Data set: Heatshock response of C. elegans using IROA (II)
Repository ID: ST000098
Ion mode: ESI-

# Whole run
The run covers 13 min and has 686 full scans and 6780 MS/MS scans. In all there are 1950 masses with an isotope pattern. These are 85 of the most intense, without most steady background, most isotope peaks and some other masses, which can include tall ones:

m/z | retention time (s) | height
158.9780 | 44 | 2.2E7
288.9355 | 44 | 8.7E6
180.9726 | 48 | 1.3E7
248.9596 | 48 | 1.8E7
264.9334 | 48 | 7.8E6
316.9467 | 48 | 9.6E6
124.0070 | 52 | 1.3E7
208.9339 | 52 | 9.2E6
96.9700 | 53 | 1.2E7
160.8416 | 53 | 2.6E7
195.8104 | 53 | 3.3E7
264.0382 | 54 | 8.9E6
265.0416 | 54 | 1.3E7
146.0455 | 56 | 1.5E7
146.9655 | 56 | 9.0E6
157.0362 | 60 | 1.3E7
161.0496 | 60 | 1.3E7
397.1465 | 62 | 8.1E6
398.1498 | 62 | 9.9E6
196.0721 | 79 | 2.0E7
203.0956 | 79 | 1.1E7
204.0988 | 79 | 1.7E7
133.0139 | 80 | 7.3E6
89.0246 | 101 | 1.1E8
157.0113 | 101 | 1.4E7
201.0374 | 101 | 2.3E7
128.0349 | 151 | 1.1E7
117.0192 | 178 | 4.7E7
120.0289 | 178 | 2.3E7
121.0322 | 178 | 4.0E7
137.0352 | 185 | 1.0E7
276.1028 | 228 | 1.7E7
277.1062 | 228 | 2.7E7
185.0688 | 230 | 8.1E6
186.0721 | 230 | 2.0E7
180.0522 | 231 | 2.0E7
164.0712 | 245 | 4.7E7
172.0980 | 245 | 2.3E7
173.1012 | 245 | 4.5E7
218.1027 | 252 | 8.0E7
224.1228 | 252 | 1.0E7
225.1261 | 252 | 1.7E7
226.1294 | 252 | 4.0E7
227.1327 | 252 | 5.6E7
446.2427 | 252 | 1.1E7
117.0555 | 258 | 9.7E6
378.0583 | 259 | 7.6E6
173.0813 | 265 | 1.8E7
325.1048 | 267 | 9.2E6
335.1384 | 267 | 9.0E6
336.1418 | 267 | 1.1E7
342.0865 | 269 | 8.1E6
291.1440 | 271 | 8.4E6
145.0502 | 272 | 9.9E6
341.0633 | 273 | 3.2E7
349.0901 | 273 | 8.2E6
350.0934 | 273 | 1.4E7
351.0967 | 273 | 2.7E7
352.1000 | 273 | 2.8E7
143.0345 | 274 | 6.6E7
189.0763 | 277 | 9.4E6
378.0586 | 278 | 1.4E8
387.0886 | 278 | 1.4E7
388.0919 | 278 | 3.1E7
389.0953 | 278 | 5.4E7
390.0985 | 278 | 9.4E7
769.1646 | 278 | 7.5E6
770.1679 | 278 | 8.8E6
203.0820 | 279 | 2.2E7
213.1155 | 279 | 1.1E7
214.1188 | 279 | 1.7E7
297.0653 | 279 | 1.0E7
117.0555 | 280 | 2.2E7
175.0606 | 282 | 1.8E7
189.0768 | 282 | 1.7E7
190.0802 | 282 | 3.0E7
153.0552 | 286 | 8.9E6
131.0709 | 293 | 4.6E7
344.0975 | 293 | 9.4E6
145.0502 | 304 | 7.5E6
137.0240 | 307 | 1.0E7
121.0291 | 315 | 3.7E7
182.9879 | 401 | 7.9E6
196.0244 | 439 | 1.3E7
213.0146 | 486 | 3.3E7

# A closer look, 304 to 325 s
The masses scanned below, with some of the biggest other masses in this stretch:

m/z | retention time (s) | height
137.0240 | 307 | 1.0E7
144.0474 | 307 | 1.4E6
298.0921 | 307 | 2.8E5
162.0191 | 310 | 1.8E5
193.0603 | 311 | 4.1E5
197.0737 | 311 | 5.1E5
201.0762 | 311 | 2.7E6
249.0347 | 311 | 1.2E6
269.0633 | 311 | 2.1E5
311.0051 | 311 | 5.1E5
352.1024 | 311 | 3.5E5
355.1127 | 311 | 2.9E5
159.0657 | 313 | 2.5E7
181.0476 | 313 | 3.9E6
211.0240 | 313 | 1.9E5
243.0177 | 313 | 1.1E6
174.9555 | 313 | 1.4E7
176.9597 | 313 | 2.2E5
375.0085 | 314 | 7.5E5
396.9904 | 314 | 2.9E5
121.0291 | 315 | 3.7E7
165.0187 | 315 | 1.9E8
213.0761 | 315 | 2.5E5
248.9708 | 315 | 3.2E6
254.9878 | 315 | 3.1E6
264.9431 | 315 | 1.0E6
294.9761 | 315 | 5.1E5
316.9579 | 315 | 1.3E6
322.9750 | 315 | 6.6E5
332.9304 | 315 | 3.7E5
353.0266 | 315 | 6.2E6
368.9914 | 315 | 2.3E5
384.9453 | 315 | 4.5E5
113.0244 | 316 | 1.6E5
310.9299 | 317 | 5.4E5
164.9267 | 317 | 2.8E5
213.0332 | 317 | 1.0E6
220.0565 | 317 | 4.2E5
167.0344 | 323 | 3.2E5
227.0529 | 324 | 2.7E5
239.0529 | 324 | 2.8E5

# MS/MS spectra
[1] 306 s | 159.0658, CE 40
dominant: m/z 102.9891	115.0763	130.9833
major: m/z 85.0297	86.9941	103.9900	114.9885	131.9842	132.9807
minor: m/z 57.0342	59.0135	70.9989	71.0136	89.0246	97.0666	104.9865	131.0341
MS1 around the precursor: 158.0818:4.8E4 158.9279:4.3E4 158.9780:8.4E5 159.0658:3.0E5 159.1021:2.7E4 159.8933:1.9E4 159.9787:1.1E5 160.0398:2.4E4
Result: Tentative composition C7H11O4-. This ion alone may not settle the call. Some main peaks are unassigned, so the spectrum may be mixed. The spectrum may be mixed.

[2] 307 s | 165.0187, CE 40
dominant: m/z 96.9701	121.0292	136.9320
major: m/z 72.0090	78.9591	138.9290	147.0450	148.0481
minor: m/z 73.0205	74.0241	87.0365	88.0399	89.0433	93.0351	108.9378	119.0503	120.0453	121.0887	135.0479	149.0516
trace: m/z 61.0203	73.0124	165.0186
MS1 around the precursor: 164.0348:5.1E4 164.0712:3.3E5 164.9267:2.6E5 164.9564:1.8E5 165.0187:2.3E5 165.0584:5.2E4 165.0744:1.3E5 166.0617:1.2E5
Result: Ion C8H5O4-, likely [M-H]- of C8H6O4; structure open. Some main peaks are unassigned, so the spectrum may be mixed. The spectrum may be mixed.

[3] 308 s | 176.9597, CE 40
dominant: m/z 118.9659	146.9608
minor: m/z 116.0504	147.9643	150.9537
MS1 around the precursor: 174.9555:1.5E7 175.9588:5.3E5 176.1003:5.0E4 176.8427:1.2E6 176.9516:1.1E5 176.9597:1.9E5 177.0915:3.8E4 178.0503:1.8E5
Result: Reads as inorganic or metal-containing ion. (p = 0.80) The spectrum may be mixed.

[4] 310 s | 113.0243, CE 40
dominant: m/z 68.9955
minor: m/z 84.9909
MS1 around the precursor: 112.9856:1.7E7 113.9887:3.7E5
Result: Tentative composition C5H5O3-. Some main peaks are unassigned, so the spectrum may be mixed. The spectrum may be mixed.

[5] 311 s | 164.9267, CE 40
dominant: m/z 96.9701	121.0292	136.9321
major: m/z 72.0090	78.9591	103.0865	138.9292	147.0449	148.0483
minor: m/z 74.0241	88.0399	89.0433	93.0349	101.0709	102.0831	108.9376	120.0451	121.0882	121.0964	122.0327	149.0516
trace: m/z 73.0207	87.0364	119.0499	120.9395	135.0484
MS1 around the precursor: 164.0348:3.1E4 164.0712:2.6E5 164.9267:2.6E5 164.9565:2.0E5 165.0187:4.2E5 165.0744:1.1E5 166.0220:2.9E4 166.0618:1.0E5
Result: Mass differences fit CO to 136.9321. The spectrum may be mixed.

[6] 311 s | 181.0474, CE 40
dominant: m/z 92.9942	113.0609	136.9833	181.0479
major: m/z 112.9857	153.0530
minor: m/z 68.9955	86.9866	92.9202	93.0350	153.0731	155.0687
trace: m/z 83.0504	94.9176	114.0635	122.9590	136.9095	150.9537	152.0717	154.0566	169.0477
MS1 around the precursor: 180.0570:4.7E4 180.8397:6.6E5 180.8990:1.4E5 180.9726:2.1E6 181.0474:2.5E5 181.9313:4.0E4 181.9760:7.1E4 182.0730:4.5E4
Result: Mass differences fit CO to 153.0530, C5H8 to 112.9857. The spectrum may be mixed.

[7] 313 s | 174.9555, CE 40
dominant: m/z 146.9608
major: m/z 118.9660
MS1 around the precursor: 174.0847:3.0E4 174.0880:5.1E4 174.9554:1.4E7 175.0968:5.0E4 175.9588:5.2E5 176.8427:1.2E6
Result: Reads as calcium adduct ion (CaC3H3O6-). (p = 0.89)

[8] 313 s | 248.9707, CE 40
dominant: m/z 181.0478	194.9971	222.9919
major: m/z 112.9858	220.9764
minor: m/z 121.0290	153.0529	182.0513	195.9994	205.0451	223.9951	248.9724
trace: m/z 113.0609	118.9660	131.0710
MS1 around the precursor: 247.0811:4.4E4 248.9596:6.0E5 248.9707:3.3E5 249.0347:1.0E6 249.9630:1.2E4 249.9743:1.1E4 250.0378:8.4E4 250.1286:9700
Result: No confident match or formula. The spectrum may be mixed.

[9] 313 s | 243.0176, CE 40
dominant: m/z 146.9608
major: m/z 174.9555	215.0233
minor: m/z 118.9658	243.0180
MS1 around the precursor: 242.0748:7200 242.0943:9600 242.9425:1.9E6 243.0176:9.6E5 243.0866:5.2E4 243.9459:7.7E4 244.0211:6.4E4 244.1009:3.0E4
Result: Reads as inorganic or metal-containing ion. (p = 0.80) The spectrum may be mixed.

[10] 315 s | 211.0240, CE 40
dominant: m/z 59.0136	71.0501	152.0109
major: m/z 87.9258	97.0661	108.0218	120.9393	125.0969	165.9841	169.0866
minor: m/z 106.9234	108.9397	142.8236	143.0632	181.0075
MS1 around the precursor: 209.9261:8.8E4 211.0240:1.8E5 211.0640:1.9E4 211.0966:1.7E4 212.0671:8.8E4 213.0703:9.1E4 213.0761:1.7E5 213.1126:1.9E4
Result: Ion formula C9H7O6-; adduct and structure open.

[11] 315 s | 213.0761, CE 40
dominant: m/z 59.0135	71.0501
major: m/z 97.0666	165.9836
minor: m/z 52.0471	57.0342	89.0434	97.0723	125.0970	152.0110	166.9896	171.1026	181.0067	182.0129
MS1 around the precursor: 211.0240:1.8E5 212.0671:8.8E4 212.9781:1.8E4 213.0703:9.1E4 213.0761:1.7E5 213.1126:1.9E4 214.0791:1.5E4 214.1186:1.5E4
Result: Ion formula C10H13O5-; adduct and structure open. (p = 0.96).
Peak formulas, by exact mass: 57.0342: C3H5O- (C7H8O4 lost) | 59.0135: C2H3O2- (C8H10O3 lost) | 71.0501: C4H7O- (C6H6O4 lost) | 97.0666: C6H9O- (C4H4O4 lost) | 125.0970: C8H13O- (C2O4 lost)

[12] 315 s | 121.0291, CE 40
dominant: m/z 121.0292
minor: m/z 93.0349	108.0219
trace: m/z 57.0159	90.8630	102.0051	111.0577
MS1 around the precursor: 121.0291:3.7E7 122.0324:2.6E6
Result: Tentatively 2-Hydroxybenzaldehyde, O=Cc1ccccc1O (C7H6O2, [M-H]-). (p = 0.53).
Peak formulas, by exact mass: 93.0349: C6H5O- (CO lost) | 108.0219: C6H4O2-• | 121.0292: C7H5O2- precursor
Structure candidates for C7H6O2 [M-H]-, most likely first: 2-Hydroxybenzaldehyde, O=Cc1ccccc1O (0.53) | 3-Hydroxybenzaldehyde, O=Cc1cccc(O)c1 (0.09) | none of these (0.38)

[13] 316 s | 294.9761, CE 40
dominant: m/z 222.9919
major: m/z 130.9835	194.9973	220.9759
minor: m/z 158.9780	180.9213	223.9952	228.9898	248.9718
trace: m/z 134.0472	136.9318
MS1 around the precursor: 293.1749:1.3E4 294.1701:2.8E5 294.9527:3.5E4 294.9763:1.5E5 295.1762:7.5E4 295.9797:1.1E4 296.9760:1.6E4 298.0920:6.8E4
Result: Candidate ion formulas, none certain: C8H7O10S- 0.27. Mass differences fit C2H2O3 to 220.9759.

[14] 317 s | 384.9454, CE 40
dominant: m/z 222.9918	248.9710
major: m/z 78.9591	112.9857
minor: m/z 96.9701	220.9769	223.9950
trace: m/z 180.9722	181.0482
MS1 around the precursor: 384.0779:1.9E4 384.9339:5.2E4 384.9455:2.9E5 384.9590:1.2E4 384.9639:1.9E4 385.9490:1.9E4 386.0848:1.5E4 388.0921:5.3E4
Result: Reads as inorganic or metal-containing ion. (p = 0.65)

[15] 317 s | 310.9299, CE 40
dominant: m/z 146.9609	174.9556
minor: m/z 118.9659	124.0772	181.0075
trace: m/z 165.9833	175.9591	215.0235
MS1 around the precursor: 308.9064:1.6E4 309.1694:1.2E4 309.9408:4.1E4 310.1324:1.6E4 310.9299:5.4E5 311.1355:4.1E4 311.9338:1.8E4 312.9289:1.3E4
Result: Reads as inorganic or metal-containing ion. (p = 0.80)

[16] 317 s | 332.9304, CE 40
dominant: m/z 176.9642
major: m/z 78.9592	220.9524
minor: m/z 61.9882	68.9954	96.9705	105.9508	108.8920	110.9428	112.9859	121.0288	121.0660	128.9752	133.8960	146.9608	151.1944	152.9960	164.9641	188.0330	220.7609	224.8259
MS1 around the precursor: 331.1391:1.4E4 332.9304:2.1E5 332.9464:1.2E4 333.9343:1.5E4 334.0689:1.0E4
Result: Reads as inorganic or metal-containing ion. (p = 0.65)

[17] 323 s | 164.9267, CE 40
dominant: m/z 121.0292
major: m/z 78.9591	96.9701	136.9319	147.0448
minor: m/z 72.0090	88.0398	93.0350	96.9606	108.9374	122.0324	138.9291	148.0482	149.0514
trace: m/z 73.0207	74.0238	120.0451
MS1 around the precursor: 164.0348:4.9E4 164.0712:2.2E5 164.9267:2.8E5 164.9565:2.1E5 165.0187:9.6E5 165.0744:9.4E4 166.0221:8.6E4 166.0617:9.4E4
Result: Mass differences fit CO to 136.9319. The spectrum may be mixed.

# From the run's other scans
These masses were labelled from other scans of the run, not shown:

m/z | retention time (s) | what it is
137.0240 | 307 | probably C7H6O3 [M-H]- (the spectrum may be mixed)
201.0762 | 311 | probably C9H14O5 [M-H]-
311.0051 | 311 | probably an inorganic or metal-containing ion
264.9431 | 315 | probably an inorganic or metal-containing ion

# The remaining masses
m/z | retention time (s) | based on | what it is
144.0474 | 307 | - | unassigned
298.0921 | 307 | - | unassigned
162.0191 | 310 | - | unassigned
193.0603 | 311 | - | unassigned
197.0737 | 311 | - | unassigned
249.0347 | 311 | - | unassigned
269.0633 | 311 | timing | probably [M-H+HCOONa]- of the molecule that gives 201.0762 (C9H14O5)
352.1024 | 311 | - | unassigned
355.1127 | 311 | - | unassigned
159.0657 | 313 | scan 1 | tentatively C7H11O4- (the spectrum may be mixed)
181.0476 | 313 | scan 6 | unassigned
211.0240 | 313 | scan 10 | probably C9H7O6-
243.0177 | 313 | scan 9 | probably an inorganic or metal-containing ion
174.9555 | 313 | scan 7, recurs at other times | probably a calcium adduct ion (perhaps background, or a peak's tail)
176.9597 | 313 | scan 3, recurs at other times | probably an inorganic or metal-containing ion (perhaps background, or a peak's tail)
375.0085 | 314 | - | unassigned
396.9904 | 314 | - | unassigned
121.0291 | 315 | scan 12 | tentatively 2-Hydroxybenzaldehyde, C7H6O2 [M-H]-
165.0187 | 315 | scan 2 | probably C8H6O4 [M-H]- (the spectrum may be mixed)
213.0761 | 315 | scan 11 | C10H13O5-
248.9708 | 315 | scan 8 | unassigned
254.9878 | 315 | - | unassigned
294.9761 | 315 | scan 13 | unassigned
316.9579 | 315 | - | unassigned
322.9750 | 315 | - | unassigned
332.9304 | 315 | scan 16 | probably an inorganic or metal-containing ion
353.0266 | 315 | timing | probably [2M+Na-2H]- of the molecule that gives 165.0187 (C8H6O4)
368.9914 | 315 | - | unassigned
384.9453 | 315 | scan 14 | probably an inorganic or metal-containing ion
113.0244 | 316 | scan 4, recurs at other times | tentatively C5H5O3- (the spectrum may be mixed) (perhaps background, or a peak's tail)
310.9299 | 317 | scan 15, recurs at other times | probably an inorganic or metal-containing ion (perhaps background, or a peak's tail)
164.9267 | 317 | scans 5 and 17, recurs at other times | unassigned (perhaps background, or a peak's tail)
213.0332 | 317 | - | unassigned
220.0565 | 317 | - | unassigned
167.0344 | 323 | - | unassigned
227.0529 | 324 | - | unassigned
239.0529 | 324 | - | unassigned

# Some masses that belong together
- At 311 s, 2 masses probably come from one molecule, C9H14O5: 201.0762 [M-H]- and 269.0633 [M-H+HCOONa]-.
- At 315 s, 2 masses probably come from one molecule, C8H6O4: 165.0187 [M-H]- and 353.0266 [2M+Na-2H]-.